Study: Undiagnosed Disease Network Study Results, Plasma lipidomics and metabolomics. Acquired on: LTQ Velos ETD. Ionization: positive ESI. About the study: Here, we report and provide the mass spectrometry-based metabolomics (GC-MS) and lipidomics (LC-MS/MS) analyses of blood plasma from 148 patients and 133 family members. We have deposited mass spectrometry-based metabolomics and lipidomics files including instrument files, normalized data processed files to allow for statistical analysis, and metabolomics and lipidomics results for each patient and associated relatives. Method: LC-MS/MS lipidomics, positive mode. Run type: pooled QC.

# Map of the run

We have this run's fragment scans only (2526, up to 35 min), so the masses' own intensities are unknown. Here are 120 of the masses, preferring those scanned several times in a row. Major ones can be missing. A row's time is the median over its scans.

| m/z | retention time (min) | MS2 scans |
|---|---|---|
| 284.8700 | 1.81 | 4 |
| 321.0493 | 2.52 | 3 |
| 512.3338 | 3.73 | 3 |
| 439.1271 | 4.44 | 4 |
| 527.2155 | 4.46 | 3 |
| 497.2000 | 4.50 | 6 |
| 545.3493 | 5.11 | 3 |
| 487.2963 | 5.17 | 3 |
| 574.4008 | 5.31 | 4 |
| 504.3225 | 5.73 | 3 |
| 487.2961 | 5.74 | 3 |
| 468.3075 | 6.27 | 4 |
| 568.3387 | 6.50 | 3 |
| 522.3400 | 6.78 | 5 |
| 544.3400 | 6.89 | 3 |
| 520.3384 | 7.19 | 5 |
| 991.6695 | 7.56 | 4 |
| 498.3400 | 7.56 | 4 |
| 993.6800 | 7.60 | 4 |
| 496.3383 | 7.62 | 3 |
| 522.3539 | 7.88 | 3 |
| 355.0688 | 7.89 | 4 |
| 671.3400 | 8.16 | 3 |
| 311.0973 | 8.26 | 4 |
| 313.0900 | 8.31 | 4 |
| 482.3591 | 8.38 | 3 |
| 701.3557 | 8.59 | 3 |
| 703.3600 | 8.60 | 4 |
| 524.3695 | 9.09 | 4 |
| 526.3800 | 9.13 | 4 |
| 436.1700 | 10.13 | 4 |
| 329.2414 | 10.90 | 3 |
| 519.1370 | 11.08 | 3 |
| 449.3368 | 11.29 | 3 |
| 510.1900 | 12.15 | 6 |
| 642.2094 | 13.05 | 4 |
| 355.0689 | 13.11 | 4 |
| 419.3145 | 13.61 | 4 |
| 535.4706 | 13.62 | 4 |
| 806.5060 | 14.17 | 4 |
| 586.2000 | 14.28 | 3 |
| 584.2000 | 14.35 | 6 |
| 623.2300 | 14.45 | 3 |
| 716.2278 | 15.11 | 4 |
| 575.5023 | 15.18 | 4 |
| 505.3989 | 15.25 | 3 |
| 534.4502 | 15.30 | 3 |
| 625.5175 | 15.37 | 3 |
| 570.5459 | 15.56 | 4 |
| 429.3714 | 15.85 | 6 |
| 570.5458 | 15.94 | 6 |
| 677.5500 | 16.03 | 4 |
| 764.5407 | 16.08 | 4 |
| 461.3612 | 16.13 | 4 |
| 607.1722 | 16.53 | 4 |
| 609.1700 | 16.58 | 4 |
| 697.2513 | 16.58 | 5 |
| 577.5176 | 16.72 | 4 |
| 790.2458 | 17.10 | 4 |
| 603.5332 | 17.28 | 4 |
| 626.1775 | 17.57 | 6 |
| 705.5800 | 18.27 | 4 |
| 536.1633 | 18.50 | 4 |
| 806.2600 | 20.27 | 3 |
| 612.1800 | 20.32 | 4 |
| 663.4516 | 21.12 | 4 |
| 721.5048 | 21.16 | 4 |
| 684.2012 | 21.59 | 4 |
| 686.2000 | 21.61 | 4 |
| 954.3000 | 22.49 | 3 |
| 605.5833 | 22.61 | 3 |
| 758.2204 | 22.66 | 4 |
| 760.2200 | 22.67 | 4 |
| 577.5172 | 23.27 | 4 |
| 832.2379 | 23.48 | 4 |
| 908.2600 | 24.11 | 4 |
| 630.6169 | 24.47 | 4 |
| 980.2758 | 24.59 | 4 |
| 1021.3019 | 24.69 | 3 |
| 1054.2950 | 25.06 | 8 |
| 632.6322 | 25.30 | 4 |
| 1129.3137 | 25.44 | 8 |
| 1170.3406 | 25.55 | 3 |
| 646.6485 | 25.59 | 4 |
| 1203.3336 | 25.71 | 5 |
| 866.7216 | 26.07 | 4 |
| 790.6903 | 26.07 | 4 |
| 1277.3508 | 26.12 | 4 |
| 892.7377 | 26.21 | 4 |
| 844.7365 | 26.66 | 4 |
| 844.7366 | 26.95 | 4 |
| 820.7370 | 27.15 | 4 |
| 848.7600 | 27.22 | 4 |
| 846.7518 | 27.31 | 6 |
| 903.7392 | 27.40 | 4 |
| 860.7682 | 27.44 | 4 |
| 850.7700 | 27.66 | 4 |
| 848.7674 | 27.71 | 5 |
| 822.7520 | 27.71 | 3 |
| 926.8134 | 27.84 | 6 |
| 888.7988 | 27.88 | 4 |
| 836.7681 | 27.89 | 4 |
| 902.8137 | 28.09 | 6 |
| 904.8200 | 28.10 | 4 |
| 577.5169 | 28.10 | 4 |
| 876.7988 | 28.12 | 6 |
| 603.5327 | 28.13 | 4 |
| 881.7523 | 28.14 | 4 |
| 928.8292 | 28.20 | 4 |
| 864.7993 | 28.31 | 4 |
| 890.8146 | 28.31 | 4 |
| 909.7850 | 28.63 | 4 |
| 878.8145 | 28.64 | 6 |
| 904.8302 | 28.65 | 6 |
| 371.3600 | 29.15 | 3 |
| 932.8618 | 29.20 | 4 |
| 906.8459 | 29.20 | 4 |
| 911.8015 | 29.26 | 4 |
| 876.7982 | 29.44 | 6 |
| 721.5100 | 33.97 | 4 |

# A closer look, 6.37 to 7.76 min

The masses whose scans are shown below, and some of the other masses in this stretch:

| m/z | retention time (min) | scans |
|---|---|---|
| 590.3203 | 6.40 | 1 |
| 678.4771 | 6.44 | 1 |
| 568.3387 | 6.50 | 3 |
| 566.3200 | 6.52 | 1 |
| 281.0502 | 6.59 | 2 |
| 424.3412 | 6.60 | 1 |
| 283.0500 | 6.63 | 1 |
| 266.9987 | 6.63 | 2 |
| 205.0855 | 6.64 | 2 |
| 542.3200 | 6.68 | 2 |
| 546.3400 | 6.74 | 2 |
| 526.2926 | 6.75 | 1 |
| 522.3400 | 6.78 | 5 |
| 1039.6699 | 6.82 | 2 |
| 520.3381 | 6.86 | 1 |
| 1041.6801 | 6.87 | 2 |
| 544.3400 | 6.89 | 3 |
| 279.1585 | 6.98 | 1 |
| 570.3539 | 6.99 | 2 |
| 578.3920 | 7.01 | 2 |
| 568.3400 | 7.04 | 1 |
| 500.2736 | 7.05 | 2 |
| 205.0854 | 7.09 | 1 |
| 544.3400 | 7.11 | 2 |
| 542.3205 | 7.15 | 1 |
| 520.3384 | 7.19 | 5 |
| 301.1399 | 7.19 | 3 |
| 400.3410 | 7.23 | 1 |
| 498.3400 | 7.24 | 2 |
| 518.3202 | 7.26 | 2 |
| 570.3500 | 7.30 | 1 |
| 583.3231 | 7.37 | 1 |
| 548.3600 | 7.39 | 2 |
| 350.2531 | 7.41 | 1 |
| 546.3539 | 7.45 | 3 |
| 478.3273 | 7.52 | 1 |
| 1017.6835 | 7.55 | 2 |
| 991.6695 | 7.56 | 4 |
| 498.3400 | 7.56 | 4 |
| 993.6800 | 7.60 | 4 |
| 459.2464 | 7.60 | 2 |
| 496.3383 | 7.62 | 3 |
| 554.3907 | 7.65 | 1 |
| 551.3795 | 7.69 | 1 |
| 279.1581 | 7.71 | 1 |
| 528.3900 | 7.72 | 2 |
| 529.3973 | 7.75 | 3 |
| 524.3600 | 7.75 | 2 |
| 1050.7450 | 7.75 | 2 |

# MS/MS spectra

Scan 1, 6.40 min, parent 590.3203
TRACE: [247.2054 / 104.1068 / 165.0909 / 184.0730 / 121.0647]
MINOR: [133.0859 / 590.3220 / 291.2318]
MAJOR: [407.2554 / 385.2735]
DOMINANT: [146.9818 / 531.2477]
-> Probably LPC 22:6, C30H50NO7P, as [M+Na]+.
Fragment ions:
  146.9818 = C2H5NaO4P+
  247.2054 = C17H27O+
  291.2318 = C19H31O2+
  385.2735 = C25H37O3+
  531.2477 = C27H41NaO7P+
  590.3220 = C30H50NNaO7P+ precursor

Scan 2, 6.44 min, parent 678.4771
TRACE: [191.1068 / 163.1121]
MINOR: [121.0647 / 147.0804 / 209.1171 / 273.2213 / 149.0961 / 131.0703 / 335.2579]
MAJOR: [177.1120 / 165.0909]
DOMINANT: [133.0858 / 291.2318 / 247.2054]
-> Tentatively CCCCCCCCCc1ccc(OCCOCCOCCOCCOCCOCCOCCOCCOCCOCCO)cc1 or a related isomer (C35H64O11, [M+NH4]+). Class: Phenol ethers.
Fragment ions:
  121.0647 = C8H9O+
  131.0703 = C6H11O3+
  133.0858 = C6H13O3+
  147.0804 = C10H11O+
  149.0961 = C10H13O+
  163.1121 = C11H15O+
  165.0909 = C10H13O2+
  177.1120 = C8H17O4+
  191.1068 = C12H15O2+
  209.1171 = C12H17O3+
  247.2054 = C17H27O+
  273.2213 = C19H29O+
  291.2318 = C19H31O2+
  335.2579 = C21H35O3+
Structure candidates for C35H64O11 [M+NH4]+, most likely first:
  CCCCCCCCCc1ccc(OCCOCCOCCOCCOCCOCCOCCOCCOCCOCCO)cc1: 34%
  CC(C)CC(C)CC(C)c1ccc(OCCOCCOCCOCCOCCOCCOCCOCCOCCOCCO)cc1: 6%
  CCC(C)CCC(CC)c1ccc(OCCOCCOCCOCCOCCOCCOCCOCCOCCOCCO)cc1: 6%
  CCCCCCC(C)(C)c1ccc(OCCOCCOCCOCCOCCOCCOCCOCCOCCOCCO)cc1: 4%
  CC(C)CCCCCCc1ccc(OCCOCCOCCOCCOCCOCCOCCOCCOCCOCCO)cc1: 3%
  none of these: 47%

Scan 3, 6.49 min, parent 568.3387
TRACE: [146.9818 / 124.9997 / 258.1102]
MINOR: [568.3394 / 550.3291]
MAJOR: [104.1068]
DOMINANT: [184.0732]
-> Probably LPC 22:6, C30H50NO7P, as [M+H]+.
Fragment ions:
  104.1068 = C5H14NO+
  184.0732 = C5H15NO4P+
  550.3291 = C30H49NO6P+
  568.3394 = C30H51NO7P+ precursor

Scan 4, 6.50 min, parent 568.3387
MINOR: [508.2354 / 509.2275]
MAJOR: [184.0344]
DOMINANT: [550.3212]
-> The ion is C30H51NO7P+. This scan alone may not settle the call.

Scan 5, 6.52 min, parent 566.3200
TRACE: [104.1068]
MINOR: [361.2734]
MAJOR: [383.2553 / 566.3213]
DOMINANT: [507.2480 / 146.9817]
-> Probably LPC 20:4, C28H50NO7P, as [M+Na]+.
Fragment ions:
  146.9817 = C2H5NaO4P+
  361.2734 = C23H37O3+
  507.2480 = C25H41NaO7P+
  566.3213 = C28H50NNaO7P+ precursor

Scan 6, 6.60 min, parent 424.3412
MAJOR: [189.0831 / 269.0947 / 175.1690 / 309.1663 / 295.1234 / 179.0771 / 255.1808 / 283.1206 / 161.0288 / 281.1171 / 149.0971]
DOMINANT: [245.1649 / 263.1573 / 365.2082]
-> Tentative composition C25H46NO4+. This scan alone may not settle the call.

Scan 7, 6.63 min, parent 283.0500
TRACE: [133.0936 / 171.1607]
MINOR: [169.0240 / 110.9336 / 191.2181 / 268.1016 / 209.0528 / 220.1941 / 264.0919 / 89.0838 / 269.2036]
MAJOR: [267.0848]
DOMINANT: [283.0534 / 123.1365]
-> Fragments with one fitting formula: 169.0240 C6H5N2O4+.

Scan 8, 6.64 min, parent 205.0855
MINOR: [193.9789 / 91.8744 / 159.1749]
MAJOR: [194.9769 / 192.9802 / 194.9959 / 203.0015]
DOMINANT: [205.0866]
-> Tentative composition C12H13O3+. This scan alone may not settle the call.

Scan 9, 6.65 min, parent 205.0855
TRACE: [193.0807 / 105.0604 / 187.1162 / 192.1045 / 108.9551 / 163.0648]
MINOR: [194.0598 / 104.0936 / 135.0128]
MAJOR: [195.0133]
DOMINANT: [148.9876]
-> The ion is C12H13O3+. This scan alone may not settle the call. Much of the strong signal is not assigned to this ion.

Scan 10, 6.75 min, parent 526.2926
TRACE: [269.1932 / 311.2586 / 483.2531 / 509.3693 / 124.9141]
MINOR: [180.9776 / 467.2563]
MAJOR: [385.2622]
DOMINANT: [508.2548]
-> Tentative composition C27H45NO7P+. This scan alone may not settle the call.

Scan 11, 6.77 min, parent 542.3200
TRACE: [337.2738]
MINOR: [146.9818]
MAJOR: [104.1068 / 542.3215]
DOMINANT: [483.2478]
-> Likely formula C26H50NO7P ([M+Na]+, ion C26H50NNaO7P+). Class: Glycerophospholipids.
Fragment ions:
  104.1068 = C5H14NO+
  146.9818 = C2H5NaO4P+
  483.2478 = C23H41NaO7P+
  542.3215 = C26H50NNaO7P+ precursor

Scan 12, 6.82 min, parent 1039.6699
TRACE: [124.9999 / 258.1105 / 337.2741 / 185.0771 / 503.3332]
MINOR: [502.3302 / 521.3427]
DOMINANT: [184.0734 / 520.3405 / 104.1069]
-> Tentative composition C52H101N2O14P2+. Class: Glycerophospholipids.
Fragment ions:
  104.1069 = C5H14NO+
  184.0734 = C5H15NO4P+

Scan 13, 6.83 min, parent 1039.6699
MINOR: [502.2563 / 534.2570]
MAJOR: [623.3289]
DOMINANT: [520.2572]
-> Tentative composition C52H101N2O14P2+. This scan alone may not settle the call. Much of the strong signal is not assigned to this ion.

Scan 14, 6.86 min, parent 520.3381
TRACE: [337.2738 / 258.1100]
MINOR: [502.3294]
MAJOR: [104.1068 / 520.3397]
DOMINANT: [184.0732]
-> Level 3: LPC 18:2 | C26H50NO7P | [M+H]+.
Fragment ions:
  104.1068 = C5H14NO+
  184.0732 = C5H15NO4P+
  502.3294 = C26H49NO6P+
  520.3397 = C26H51NO7P+ precursor

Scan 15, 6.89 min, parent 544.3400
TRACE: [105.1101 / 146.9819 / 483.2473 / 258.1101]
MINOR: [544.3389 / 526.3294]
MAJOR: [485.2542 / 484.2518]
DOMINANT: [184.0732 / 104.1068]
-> Probably LPC 20:4, C28H50NO7P, as [M+H]+.
Fragment ions:
  104.1068 = C5H14NO+
  184.0732 = C5H15NO4P+
  526.3294 = C28H49NO6P+
  544.3389 = C28H51NO7P+ precursor

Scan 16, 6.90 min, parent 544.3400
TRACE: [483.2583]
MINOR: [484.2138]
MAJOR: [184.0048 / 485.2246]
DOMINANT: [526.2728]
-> The ion is C28H51NO7P+. This scan alone may not settle the call. Much of the strong signal is not assigned to this ion.

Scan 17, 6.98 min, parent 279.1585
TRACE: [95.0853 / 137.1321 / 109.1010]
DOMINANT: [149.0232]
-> Tentatively Dibutyl phthalate, CCCCOC(=O)c1ccccc1C(=O)OCCCC or a related isomer (C16H22O4, [M+H]+). Class: Benzene and substituted derivatives.
Fragment ions:
  149.0232 = C8H5O3+

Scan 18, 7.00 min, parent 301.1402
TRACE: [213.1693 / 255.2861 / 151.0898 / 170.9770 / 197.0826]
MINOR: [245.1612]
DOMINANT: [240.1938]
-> The ion is C16H22NaO4+. This ion alone may not settle the call.

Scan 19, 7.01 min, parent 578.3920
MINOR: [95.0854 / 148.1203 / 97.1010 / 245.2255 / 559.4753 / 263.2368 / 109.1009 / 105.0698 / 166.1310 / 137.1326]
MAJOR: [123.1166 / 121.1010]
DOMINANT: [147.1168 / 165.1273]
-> Fragments with one fitting formula: 165.1273 C11H17O+, 147.1168 C11H15+, 137.1326 C10H17+, 123.1166 C9H15+, 121.1010 C9H13+, 109.1009 C8H13+, 105.0698 C8H9+, 97.1010 C7H13+, 95.0854 C7H11+.

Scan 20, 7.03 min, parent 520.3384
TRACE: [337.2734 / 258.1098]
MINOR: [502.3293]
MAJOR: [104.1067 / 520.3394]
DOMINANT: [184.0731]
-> LPC 18:2, C26H50NO7P, [M+H]+; lysophosphatidylcholine by its class-specific fragments.
Fragment ions:
  104.1067 = C5H14NO+
  184.0731 = C5H15NO4P+
  502.3293 = C26H49NO6P+
  520.3394 = C26H51NO7P+ precursor

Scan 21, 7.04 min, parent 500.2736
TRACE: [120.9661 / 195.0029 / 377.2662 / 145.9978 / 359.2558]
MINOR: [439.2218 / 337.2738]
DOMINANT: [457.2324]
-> A weak lead: LPE 18:2, C23H44NO7P, [M+Na]+.
Fragment ions:
  337.2738 = C21H37O3+
  439.2218 = C21H37NaO6P+
  457.2324 = C21H39NaO7P+

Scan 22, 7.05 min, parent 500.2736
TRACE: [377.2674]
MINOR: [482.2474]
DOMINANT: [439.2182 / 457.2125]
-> The ion is C23H44NNaO7P+. This scan alone may not settle the call. Much of the strong signal is not assigned to this ion.

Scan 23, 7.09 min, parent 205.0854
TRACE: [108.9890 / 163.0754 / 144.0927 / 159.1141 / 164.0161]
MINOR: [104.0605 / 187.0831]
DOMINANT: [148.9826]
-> The ion is C12H13O3+. This scan alone may not settle the call. Much of the strong signal is not assigned to this ion.

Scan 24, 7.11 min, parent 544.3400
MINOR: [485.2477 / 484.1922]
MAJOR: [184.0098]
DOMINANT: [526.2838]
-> The ion is C28H51NO7P+. This scan alone may not settle the call. Much of the strong signal is not assigned to this ion.

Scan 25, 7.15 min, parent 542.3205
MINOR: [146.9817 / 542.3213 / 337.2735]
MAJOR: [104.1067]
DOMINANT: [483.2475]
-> Appears at about the same time as scan 20, and together they fit one molecule, C26H50NO7P, as [M+H]+ there and [M+Na]+ here. That would make the ion C26H50NNaO7P+.
Fragment ions:
  104.1067 = C5H14NO+
  146.9817 = C2H5NaO4P+
  337.2735 = C21H37O3+
  483.2475 = C23H41NaO7P+
  542.3213 = C26H50NNaO7P+ precursor

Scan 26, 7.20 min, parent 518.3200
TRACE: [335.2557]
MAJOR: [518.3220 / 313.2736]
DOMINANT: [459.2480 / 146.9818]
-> A weak lead: LPC 16:0, C24H50NO7P, [M+Na]+.
Fragment ions:
  146.9818 = C2H5NaO4P+
  313.2736 = C19H37O3+
  459.2480 = C21H41NaO7P+
  518.3220 = C24H50NNaO7P+ precursor

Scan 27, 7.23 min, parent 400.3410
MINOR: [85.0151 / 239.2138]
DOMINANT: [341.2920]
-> Tentative composition C23H46NO4+. This scan alone may not settle the call.

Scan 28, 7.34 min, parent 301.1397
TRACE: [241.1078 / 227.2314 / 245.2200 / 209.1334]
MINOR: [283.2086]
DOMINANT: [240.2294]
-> The ion is C16H22NaO4+. This ion alone may not settle the call.

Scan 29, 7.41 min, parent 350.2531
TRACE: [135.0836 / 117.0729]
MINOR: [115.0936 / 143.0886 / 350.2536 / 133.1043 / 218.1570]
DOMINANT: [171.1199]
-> Tentative formulas, best first: C18H40NOS2+ 0.10.

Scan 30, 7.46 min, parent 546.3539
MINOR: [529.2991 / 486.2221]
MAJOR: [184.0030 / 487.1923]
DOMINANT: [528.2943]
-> The ion is C28H53NO7P+. This scan alone may not settle the call. Much of the strong signal is not assigned to this ion.

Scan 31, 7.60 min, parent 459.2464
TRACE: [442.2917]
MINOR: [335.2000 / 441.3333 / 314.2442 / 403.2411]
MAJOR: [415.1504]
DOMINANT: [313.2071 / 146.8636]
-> Tentative composition C21H41NaO7P+. This scan alone may not settle the call.

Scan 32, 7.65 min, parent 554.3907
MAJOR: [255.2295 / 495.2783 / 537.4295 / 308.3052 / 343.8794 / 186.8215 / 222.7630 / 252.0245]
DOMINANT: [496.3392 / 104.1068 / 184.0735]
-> Tentative composition C26H57N3O7P+. This scan alone may not settle the call.
Fragment ions:
  104.1068 = C5H14NO+
  184.0735 = C5H15NO4P+
  308.3052 = C19H38N3+
  496.3392 = C24H51NO7P+

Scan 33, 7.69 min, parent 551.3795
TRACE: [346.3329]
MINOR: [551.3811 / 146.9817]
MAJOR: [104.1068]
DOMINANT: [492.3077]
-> Mass differences fit C3H9N to 492.3077. Fragments with one fitting formula: 104.1068 C5H14NO+.

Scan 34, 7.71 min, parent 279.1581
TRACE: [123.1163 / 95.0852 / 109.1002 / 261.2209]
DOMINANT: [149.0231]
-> Tentatively Dibutyl phthalate, CCCCOC(=O)c1ccccc1C(=O)OCCCC or a related isomer (C16H22O4, [M+H]+). Class: Benzene and substituted derivatives.
Fragment ions:
  149.0231 = C8H5O3+

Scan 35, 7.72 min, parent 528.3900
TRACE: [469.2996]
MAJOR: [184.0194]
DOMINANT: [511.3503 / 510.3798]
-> Tentative composition C29H54NO7+. This scan alone may not settle the call.

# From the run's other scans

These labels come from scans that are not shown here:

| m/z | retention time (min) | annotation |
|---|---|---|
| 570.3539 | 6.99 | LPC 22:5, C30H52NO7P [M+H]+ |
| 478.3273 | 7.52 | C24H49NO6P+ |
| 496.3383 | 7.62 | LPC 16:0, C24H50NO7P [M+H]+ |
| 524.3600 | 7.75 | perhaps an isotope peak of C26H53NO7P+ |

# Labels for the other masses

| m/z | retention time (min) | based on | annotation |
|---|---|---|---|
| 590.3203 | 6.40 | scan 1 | likely LPC 22:6, C30H50NO7P [M+Na]+ |
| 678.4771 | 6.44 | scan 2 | tentatively CCCCCCCCCc1ccc(OCCOCCOCCOCCOCCOCCOCCOCCOCCOCCO)cc1 or an isomer, C35H64O11 [M+NH4]+, usually a lab contaminant |
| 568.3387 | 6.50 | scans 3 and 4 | likely LPC 22:6, C30H50NO7P [M+H]+ |
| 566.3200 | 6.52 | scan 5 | likely LPC 20:4, C28H50NO7P [M+Na]+ |
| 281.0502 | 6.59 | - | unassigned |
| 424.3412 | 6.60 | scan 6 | tentatively C25H46NO4+ |
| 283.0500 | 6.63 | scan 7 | unassigned |
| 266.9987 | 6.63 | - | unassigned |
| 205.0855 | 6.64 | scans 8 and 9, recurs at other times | tentatively C12H13O3+ (perhaps background, or a peak's tail) |
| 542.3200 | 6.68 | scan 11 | probably C26H50NO7P [M+Na]+ |
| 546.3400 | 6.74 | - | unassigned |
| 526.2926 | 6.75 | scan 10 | tentatively C27H45NO7P+ |
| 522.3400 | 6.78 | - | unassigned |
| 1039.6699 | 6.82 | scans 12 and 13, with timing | probably [2M+H]+ of the molecule that gives 520.3381 (LPC 18:2) |
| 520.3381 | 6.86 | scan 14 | LPC 18:2, C26H50NO7P [M+H]+ |
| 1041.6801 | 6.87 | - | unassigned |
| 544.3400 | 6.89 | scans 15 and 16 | likely LPC 20:4, C28H50NO7P [M+H]+ |
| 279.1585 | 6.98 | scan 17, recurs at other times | tentatively Dibutyl phthalate or an isomer, C16H22O4 [M+H]+, usually a lab contaminant (perhaps background, or a peak's tail) |
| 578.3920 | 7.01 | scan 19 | unassigned |
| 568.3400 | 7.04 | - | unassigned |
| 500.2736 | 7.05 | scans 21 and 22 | tentatively LPE 18:2, C23H44NO7P [M+Na]+ |
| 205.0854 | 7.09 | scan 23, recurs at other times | probably C12H13O3+ (the spectrum may be mixed) (perhaps background, or a peak's tail) |
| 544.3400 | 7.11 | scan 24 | probably C28H51NO7P+ (the spectrum may be mixed) |
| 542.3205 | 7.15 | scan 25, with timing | probably [M+Na]+ of the molecule that gives 520.3384 (LPC 18:2) |
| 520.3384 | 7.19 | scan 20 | LPC 18:2, C26H50NO7P [M+H]+ |
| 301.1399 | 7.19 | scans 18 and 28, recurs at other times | probably C16H22NaO4+ (perhaps background, or a peak's tail) |
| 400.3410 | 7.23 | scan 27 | tentatively C23H46NO4+ |
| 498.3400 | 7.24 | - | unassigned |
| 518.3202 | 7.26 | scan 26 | tentatively LPC 16:0, C24H50NO7P [M+Na]+ |
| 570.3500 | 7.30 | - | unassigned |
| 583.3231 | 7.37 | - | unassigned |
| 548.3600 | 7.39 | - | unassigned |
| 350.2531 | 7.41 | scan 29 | unassigned |
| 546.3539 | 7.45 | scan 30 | probably C28H53NO7P+ (the spectrum may be mixed) |
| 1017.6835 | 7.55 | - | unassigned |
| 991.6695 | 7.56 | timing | probably [2M+H]+ of the molecule that gives 496.3383 (LPC 16:0) |
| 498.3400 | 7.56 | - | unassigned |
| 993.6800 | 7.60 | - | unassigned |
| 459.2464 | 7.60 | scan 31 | tentatively C21H41NaO7P+ |
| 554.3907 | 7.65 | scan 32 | tentatively C26H57N3O7P+ |
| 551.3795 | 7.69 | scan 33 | unassigned |
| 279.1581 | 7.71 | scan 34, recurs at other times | tentatively Dibutyl phthalate or an isomer, C16H22O4 [M+H]+, usually a lab contaminant (perhaps background, or a peak's tail) |
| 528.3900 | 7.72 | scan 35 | tentatively C29H54NO7+ |
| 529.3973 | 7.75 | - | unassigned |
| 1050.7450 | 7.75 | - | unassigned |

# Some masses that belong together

- At 6.86 min, 2 masses probably come from one molecule, LPC 18:2 (C26H50NO7P): 520.3381 [M+H]+ and 1039.6699 [2M+H]+.
- At 7.19 min, 2 masses probably come from one molecule, LPC 18:2 (C26H50NO7P): 520.3384 [M+H]+ and 542.3205 [M+Na]+.
- At 7.62 min, 2 masses probably come from one molecule, LPC 16:0 (C24H50NO7P): 496.3383 [M+H]+ and 991.6695 [2M+H]+.